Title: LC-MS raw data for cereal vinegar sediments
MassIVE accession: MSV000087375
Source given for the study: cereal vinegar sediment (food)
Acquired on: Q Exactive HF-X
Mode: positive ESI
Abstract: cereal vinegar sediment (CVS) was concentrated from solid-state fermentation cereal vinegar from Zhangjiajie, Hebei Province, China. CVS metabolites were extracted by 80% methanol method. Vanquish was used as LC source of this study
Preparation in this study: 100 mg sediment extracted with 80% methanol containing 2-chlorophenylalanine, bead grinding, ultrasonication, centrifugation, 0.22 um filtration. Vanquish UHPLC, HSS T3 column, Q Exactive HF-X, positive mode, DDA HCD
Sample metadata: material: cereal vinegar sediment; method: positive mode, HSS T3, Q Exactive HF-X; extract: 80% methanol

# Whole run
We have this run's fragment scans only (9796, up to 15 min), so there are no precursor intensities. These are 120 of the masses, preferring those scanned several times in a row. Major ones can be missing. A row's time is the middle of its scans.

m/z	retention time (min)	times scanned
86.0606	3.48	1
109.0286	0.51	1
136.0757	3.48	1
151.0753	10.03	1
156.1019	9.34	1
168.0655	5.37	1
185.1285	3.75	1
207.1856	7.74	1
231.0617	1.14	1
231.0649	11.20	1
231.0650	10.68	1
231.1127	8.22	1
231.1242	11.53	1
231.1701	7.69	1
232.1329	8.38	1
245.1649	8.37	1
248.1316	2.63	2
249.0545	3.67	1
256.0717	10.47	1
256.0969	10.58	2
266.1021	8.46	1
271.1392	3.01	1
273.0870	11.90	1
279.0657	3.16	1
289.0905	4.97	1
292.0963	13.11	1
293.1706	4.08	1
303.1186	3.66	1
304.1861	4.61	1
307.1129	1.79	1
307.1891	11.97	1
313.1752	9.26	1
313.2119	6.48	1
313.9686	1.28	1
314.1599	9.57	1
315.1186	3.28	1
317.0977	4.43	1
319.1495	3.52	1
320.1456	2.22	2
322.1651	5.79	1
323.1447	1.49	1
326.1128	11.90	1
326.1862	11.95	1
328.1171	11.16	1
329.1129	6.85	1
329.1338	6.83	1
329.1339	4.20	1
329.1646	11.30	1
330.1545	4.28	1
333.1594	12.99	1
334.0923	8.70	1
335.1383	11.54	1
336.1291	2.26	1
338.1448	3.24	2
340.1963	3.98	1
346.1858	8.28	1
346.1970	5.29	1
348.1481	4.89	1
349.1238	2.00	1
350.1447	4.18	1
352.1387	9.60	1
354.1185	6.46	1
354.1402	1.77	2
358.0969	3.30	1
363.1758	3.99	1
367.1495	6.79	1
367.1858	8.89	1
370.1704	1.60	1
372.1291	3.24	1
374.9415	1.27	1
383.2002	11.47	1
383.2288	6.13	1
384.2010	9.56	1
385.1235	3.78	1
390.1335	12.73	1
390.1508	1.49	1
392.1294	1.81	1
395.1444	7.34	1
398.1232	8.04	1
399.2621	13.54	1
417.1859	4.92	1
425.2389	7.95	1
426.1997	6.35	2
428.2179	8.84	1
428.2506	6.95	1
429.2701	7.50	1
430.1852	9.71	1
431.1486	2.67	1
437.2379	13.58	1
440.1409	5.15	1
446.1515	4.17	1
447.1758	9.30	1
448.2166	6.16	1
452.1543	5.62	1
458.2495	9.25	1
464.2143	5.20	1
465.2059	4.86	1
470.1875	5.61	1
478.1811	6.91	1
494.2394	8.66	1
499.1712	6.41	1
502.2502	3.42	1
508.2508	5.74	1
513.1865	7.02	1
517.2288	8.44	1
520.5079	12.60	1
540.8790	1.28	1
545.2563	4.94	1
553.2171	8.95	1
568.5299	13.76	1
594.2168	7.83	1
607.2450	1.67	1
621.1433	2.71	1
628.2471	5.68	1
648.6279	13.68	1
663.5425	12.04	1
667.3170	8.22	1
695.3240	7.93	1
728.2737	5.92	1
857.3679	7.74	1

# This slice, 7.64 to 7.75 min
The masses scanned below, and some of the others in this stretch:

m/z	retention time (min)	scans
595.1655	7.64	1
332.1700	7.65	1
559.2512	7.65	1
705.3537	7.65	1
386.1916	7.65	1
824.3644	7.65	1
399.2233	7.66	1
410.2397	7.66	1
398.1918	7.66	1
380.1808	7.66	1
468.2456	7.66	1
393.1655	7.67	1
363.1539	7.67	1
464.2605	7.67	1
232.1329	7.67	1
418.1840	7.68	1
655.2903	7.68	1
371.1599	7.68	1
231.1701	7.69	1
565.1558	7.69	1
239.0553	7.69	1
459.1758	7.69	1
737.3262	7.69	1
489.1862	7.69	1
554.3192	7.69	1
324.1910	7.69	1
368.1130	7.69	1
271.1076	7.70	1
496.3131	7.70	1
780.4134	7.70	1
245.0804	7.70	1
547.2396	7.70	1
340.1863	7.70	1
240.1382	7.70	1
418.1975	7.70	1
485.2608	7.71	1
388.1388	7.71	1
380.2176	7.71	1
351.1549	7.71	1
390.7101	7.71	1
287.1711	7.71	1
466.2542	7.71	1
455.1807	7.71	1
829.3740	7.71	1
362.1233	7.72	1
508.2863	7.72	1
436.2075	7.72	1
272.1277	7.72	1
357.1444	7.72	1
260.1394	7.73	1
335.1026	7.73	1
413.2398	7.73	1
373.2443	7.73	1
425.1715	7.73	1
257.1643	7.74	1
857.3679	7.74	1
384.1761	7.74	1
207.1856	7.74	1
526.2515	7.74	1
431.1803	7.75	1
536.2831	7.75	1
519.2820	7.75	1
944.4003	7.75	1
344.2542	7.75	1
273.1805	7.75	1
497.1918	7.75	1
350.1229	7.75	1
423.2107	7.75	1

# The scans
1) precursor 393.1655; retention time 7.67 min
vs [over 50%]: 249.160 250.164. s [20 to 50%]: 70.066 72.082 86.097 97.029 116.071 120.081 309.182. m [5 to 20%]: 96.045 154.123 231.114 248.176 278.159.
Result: Precursor loses C6H10O5 to 231.114. By mass alone: 154.123 C9H16NO+, 120.081 C8H10N+, 116.071 C5H10NO2+, 97.029 C5H5O2+, 96.045 C5H6NO+, 86.097 C5H12N+, 72.082 C4H10N+, 70.066 C4H8N+. Often a marker: 120.081 (phenylalanine immonium), 86.097 (leucine or isoleucine immonium), 70.066 (proline immonium); isomers are possible.

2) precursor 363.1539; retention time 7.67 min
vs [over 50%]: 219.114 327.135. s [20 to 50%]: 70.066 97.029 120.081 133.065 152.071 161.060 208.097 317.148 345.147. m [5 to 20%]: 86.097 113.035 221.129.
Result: Candidate ion formulas, none certain: C18H23N2O6+, score 0.60. Top candidate: [M+H]+ of C18H22N2O6. Assuming C18H23N2O6+: assigned ions: 345.147 C18H21N2O5+, 327.135 C18H19N2O4+, 221.129 C12H17N2O2+, 219.114 C12H15N2O2+, 208.097 C11H14NO3+, 161.060 C10H9O2+, 152.071 C8H10NO2+, 133.065 C9H9O+, 120.081 C8H10N+, 113.035 C4H5N2O2+, 97.029 C5H5O2+, 86.097 C5H12N+, 70.066 C4H8N+. Precursor loses 2 H2O to 327.135.

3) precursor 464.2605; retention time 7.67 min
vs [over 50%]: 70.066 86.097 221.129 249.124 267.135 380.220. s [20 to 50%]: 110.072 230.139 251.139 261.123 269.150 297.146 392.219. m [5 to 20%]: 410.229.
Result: By mass alone: 110.072 C5H8N3+, 86.097 C5H12N+, 70.066 C4H8N+. Often a marker: 110.072 (histidine immonium), 86.097 (leucine or isoleucine immonium), 70.066 (proline immonium); isomers are possible.

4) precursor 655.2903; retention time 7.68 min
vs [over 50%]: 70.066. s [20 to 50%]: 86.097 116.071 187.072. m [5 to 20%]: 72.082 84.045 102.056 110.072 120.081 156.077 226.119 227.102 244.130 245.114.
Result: By mass alone: 156.077 C6H10N3O2+, 120.081 C8H10N+, 116.071 C5H10NO2+, 110.072 C5H8N3+, 102.056 C4H8NO2+, 86.097 C5H12N+, 84.045 C4H6NO+, 72.082 C4H10N+, 70.066 C4H8N+. Often a marker: 110.072 (histidine immonium), 86.097 (leucine or isoleucine immonium), 70.066 (proline immonium); isomers are possible.

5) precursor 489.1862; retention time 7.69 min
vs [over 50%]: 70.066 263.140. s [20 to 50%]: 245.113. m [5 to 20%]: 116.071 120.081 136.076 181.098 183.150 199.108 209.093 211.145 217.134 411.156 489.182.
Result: By mass alone: 136.076 C8H10NO+, 120.081 C8H10N+, 116.071 C5H10NO2+, 70.066 C4H8N+. Often a marker: 70.066 (proline immonium); isomers are possible.

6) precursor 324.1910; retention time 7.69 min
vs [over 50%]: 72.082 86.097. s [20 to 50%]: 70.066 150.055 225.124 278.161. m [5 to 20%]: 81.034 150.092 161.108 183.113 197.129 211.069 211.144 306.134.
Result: Tentative composition C16H26N3O4+. Confidence 0.52.
Annotated peaks: 70.066 = C4H8N+ | 72.082 = C4H10N+ | 81.034 = C5H5O+ | 86.097 = C5H12N+ | 150.055 = C8H8NO2+ | 150.092 = C9H12NO+ | 161.108 = C10H13N2+ | 183.113 = C9H15N2O2+ | 197.129 = C10H17N2O2+ | 211.144 = C11H19N2O2+ | 225.124 = C11H17N2O3+

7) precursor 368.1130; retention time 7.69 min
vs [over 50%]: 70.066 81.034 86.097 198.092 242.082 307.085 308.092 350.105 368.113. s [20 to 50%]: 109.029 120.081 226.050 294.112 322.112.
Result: Ion C20H18NO6+, likely [M+H]+ of C20H17NO6; structure open. Confidence 0.79.
Annotated peaks: 70.066 = C4H8N+ | 81.034 = C5H5O+ | 109.029 = C6H5O2+ | 120.081 = C8H10N+ | 198.092 = C13H12NO+ | 226.050 = C13H8NO3+ | 242.082 = C14H12NO3+ | 307.085 = C18H13NO4+• | 350.105 = C20H16NO5+ | 368.113 = C20H18NO6+ (precursor)

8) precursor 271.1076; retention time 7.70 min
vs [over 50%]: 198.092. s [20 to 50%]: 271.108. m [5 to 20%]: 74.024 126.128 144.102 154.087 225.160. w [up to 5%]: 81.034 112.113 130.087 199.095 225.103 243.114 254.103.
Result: Tentative composition C15H15N2O3+. Confidence 0.88.
Annotated peaks: 74.024 = C2H4NO2+ | 81.034 = C5H5O+ | 198.092 = C13H12NO+ | 225.103 = C14H13N2O+ | 243.114 = C14H15N2O2+ | 271.108 = C15H15N2O3+ (precursor)

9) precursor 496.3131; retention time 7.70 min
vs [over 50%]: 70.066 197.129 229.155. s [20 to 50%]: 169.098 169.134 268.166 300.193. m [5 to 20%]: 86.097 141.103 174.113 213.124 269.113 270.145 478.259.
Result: Ion C24H42N5O6+, likely [M+H]+ of C24H41N5O6; structure open. Confidence 1.00.
Annotated peaks: 70.066 = C4H8N+ | 86.097 = C5H12N+ | 141.103 = C7H13N2O+ | 169.098 = C8H13N2O2+ | 169.134 = C9H17N2O+ | 174.113 = C8H16NO3+ | 197.129 = C10H17N2O2+ | 213.124 = C10H17N2O3+ | 229.155 = C11H21N2O3+ | 268.166 = C13H22N3O3+ | 269.113 = C10H15N5O4+• | 270.145 = C12H20N3O4+ | 300.193 = C14H26N3O4+

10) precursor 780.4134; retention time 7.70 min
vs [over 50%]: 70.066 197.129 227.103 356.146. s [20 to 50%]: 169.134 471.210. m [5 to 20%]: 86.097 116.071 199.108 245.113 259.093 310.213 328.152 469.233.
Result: Ion C36H58N7O12+, likely [M+H]+ of C36H57N7O12; structure open. Confidence 0.97. Likely class: Polypeptides.
Annotated peaks: 70.066 = C4H8N+ | 86.097 = C5H12N+ | 116.071 = C5H10NO2+ | 169.134 = C9H17N2O+ | 197.129 = C10H17N2O2+ | 199.108 = C9H15N2O3+ | 227.103 = C10H15N2O4+ | 245.113 = C8H15N5O4+• | 259.093 = C10H15N2O6+ | 310.213 = C16H28N3O3+ | 328.152 = C14H22N3O6+ | 471.210 = C20H31N4O9+

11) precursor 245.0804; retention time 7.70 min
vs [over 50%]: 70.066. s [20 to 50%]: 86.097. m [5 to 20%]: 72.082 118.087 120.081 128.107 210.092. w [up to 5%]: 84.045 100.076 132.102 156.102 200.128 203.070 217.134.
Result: By mass alone: 128.107 C7H14NO+, 118.087 C5H12NO2+, 86.097 C5H12N+, 72.082 C4H10N+, 70.066 C4H8N+. Often a marker: 86.097 (leucine or isoleucine immonium), 70.066 (proline immonium); isomers are possible.

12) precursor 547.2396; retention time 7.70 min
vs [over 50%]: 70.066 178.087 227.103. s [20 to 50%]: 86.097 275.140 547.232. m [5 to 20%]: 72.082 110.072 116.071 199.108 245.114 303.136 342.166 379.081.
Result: Candidate ion formulas, none certain: C26H35N4O9+, score 0.10. By mass alone: 116.071 C5H10NO2+, 110.072 C5H8N3+, 86.097 C5H12N+, 72.082 C4H10N+, 70.066 C4H8N+. Often a marker: 86.097 (leucine or isoleucine immonium), 70.066 (proline immonium); isomers are possible.

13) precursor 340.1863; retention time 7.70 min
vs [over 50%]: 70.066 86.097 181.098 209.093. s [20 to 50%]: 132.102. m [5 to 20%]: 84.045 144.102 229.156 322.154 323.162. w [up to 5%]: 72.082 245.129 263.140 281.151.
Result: [M+H]+ of C16H25N3O5; a weak lead is CCC(C)C(NC(=O)C1CCC(=O)N1)C(=O)N1CCCC1C(=O)O or something close to it. Confidence 0.50.
Annotated peaks: 70.066 = C4H8N+ | 72.082 = C4H10N+ | 84.045 = C4H6NO+ | 86.097 = C5H12N+ | 132.102 = C6H14NO2+ | 144.102 = C7H14NO2+ | 181.098 = C9H13N2O2+ | 209.093 = C10H13N2O3+ | 229.156 = C11H21N2O3+ | 245.129 = C14H17N2O2+ | 263.140 = C14H19N2O3+ | 323.162 = C16H23N2O5+
Possible structures for C16H25N3O5 [M+H]+ (probability): CCC(C)C(NC(=O)C1CCC(=O)N1)C(=O)N1CCCC1C(=O)O 0.06 | CC(C)CC(NC(=O)C1CCCN1C(=O)C1CCC(=O)N1)C(=O)O (in silico) 0.03 | CCC(C)C(NC(=O)C1CCCN1C(=O)C1CCC(=O)N1)C(=O)O (in silico) 0.03 | something else 0.88

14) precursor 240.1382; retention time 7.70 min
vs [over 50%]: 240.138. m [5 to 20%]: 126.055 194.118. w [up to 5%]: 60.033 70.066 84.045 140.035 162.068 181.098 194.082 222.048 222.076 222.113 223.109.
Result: By mass alone: 84.045 C4H6NO+, 70.066 C4H8N+. Often a marker: 84.045 (glutamate or glutamine fragment), 70.066 (proline immonium); isomers are possible.

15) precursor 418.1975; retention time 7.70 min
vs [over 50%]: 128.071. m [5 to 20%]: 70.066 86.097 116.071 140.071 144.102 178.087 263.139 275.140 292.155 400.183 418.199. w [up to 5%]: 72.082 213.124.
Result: Ion C21H28N3O6+, likely [M+H]+ of C21H27N3O6; structure open. Confidence 0.83.
Annotated peaks: 70.066 = C4H8N+ | 72.082 = C4H10N+ | 86.097 = C5H12N+ | 116.071 = C5H10NO2+ | 128.071 = C6H10NO2+ | 140.071 = C7H10NO2+ | 144.102 = C7H14NO2+ | 178.087 = C10H12NO2+ | 213.124 = C10H17N2O3+ | 263.139 = C14H19N2O3+ | 275.140 = C15H19N2O3+ | 292.155 = C16H22NO4+ | 418.199 = C21H28N3O6+ (precursor)

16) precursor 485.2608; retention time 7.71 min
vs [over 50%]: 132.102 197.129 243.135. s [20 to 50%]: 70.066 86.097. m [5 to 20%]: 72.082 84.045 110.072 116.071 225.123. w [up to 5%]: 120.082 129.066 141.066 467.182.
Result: Tentative composition C22H37N4O8+. Confidence 0.90.
Annotated peaks: 70.066 = C4H8N+ | 72.082 = C4H10N+ | 84.045 = C4H6NO+ | 86.097 = C5H12N+ | 110.072 = C5H8N3+ | 116.071 = C5H10NO2+ | 129.066 = C5H9N2O2+ | 132.102 = C6H14NO2+ | 197.129 = C10H17N2O2+ | 243.135 = C11H19N2O4+

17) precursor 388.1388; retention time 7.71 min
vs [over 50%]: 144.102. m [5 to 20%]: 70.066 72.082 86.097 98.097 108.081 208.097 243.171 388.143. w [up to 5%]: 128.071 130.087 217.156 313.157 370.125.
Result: By mass alone: 144.102 C7H14NO2+, 108.081 C7H10N+, 98.097 C6H12N+, 86.097 C5H12N+, 72.082 C4H10N+, 70.066 C4H8N+.

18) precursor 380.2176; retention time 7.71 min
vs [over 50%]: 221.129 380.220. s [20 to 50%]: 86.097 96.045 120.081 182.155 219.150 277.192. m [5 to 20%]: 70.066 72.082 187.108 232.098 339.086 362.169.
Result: Ion C19H30N3O5+, likely [M+H]+ of C19H29N3O5; structure open. Confidence 0.82.
Annotated peaks: 70.066 = C4H8N+ | 72.082 = C4H10N+ | 86.097 = C5H12N+ | 96.045 = C5H6NO+ | 120.081 = C8H10N+ | 182.155 = C11H20NO+ | 187.108 = C8H15N2O3+ | 219.150 = C13H19N2O+ | 221.129 = C12H17N2O2+ | 232.098 = C13H14NO3+ | 277.192 = C16H25N2O2+ | 380.220 = C19H30N3O5+ (precursor)

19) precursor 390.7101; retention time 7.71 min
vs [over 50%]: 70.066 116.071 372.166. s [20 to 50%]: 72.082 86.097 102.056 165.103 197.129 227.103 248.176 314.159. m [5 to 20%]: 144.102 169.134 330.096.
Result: By mass alone: 169.134 C9H17N2O+, 165.103 C9H13N2O+, 144.102 C7H14NO2+, 116.071 C5H10NO2+, 102.056 C4H8NO2+, 86.097 C5H12N+, 72.082 C4H10N+, 70.066 C4H8N+. Often a marker: 86.097 (leucine or isoleucine immonium), 70.066 (proline immonium); isomers are possible.

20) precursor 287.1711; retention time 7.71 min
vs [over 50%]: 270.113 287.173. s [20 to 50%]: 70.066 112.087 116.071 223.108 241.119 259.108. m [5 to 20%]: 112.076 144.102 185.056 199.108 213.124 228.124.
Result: By mass alone: 144.102 C7H14NO2+, 116.071 C5H10NO2+, 112.087 C5H10N3+, 112.076 C6H10NO+, 70.066 C4H8N+. Often a marker: 70.066 (proline immonium); isomers are possible.

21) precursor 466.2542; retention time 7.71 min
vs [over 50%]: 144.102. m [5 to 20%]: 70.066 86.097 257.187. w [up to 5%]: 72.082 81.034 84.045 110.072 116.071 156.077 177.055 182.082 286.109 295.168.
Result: Ion C23H36N3O7+, likely [M+H]+ of C23H35N3O7; structure open. Confidence 0.88.
Annotated peaks: 70.066 = C4H8N+ | 86.097 = C5H12N+ | 144.102 = C7H14NO2+ | 177.055 = C10H9O3+ | 257.187 = C13H25N2O3+

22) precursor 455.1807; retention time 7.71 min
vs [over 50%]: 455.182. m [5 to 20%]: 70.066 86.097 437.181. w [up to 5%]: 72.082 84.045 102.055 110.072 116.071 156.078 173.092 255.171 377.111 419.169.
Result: By mass alone: 173.092 C7H13N2O3+, 116.071 C5H10NO2+, 110.072 C5H8N3+, 102.055 C4H8NO2+, 86.097 C5H12N+, 84.045 C4H6NO+, 72.082 C4H10N+, 70.066 C4H8N+. Often a marker: 110.072 (histidine immonium), 86.097 (leucine or isoleucine immonium), 84.045 (glutamate or glutamine fragment); isomers are possible.

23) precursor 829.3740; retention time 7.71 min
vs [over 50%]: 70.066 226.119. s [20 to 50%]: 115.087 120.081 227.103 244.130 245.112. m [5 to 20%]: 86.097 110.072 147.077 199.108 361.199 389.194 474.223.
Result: Tentative composition C38H53N8O13+. Confidence 0.56.
Annotated peaks: 70.066 = C4H8N+ | 86.097 = C5H12N+ | 110.072 = C5H8N3+ | 115.087 = C5H11N2O+ | 120.081 = C8H10N+ | 147.077 = C5H11N2O3+ | 199.108 = C9H15N2O3+ | 226.119 = C10H16N3O3+ | 227.103 = C10H15N2O4+ | 244.130 = C10H18N3O4+

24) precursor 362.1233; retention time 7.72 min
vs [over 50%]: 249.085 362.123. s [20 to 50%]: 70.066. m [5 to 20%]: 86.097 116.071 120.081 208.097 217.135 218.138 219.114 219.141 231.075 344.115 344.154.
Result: Tentative composition C18H20NO7+. Confidence 0.56.
Annotated peaks: 70.066 = C4H8N+ | 86.097 = C5H12N+ | 116.071 = C5H10NO2+ | 120.081 = C8H10N+ | 208.097 = C11H14NO3+ | 231.075 = C9H13NO6+• | 344.115 = C18H18NO6+ | 362.123 = C18H20NO7+ (precursor)

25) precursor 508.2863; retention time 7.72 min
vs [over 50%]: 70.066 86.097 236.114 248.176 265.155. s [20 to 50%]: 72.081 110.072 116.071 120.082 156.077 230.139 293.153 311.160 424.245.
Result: By mass alone: 156.077 C6H10N3O2+, 120.082 C8H10N+, 116.071 C5H10NO2+, 110.072 C5H8N3+, 86.097 C5H12N+, 72.081 C4H10N+, 70.066 C4H8N+. Often a marker: 120.082 (phenylalanine immonium), 110.072 (histidine immonium), 86.097 (leucine or isoleucine immonium); isomers are possible.

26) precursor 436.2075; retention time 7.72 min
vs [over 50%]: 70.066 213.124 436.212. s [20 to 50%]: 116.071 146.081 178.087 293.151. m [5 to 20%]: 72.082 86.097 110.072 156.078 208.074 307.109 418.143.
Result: Ion C21H30N3O7+, likely [M+H]+ of C21H29N3O7; structure open. Confidence 0.83.
Annotated peaks: 70.066 = C4H8N+ | 72.082 = C4H10N+ | 86.097 = C5H12N+ | 110.072 = C5H8N3+ | 116.071 = C5H10NO2+ | 146.081 = C6H12NO3+ | 156.078 = C6H10N3O2+ | 178.087 = C10H12NO2+ | 208.074 = C11H12O4+• | 213.124 = C10H17N2O3+ | 293.151 = C15H21N2O4+ | 307.109 = C18H15N2O3+ | 436.212 = C21H30N3O7+ (precursor)

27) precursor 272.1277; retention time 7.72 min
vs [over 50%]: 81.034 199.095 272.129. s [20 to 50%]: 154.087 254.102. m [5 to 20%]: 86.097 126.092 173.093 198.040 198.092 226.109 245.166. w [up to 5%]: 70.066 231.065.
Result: By mass alone: 154.087 C8H12NO2+, 126.092 C7H12NO+, 86.097 C5H12N+, 81.034 C5H5O+.

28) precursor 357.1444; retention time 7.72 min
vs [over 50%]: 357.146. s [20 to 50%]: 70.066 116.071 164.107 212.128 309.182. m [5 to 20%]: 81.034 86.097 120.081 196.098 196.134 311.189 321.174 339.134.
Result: By mass alone: 164.107 C10H14NO+, 120.081 C8H10N+, 116.071 C5H10NO2+, 86.097 C5H12N+, 81.034 C5H5O+, 70.066 C4H8N+. Often a marker: 120.081 (phenylalanine immonium), 86.097 (leucine or isoleucine immonium), 70.066 (proline immonium); isomers are possible.

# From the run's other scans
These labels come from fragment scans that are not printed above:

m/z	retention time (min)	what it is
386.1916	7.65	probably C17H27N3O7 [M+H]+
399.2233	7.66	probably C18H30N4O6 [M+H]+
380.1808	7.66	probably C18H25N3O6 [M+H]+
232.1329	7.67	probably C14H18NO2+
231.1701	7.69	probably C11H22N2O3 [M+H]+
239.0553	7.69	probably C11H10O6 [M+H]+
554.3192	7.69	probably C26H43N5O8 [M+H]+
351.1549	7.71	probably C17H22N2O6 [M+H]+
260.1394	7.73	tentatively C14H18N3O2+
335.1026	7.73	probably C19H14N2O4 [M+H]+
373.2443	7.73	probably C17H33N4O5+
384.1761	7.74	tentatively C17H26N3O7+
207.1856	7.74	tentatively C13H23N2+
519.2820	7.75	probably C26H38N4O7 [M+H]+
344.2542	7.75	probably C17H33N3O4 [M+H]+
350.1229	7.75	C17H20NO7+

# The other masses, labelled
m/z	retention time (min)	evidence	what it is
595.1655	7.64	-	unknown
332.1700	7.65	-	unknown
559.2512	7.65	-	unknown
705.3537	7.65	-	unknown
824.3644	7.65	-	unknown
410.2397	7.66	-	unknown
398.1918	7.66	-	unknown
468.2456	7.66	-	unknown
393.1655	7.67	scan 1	unknown
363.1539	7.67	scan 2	unknown
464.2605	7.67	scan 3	unknown
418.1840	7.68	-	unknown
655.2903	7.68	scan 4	unknown
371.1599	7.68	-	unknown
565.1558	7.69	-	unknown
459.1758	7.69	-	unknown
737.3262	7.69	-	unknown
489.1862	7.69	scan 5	unknown
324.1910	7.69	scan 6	tentatively C16H26N3O4+
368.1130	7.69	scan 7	probably C20H17NO6 [M+H]+
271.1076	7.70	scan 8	tentatively C15H15N2O3+
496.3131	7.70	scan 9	probably C24H41N5O6 [M+H]+
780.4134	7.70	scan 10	probably C36H57N7O12 [M+H]+
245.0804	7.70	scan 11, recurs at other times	unknown (perhaps background, or a peak's tail)
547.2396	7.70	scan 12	unknown
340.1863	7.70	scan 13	tentatively CCC(C)C(NC(=O)C1CCC(=O)N1)C(=O)N1CCCC1C(=O)O or an isomer, C16H25N3O5 [M+H]+
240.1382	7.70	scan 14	unknown
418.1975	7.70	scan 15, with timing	probably [M+H-H2O]+ of the molecule that gives 436.2075 (C21H29N3O7)
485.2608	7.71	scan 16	tentatively C22H37N4O8+
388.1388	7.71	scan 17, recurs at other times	unknown (perhaps background, or a peak's tail)
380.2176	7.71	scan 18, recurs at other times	probably C19H29N3O5 [M+H]+ (perhaps background, or a peak's tail)
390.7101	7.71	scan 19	unknown
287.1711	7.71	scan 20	unknown
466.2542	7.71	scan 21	probably C23H35N3O7 [M+H]+
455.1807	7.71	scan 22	unknown
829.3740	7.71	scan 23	tentatively C38H53N8O13+
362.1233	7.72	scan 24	tentatively C18H20NO7+
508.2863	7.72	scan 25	unknown
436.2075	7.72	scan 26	probably C21H29N3O7 [M+H]+
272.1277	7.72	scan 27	unknown
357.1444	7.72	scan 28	unknown
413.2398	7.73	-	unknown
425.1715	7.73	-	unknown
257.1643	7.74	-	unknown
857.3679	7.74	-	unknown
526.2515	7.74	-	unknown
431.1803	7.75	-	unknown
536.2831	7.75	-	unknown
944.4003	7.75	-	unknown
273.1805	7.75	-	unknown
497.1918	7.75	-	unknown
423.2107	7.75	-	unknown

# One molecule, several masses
- At 7.72 min, 2 masses probably come from one molecule, C21H29N3O7: 436.2075 [M+H]+ and 418.1975 [M+H-H2O]+.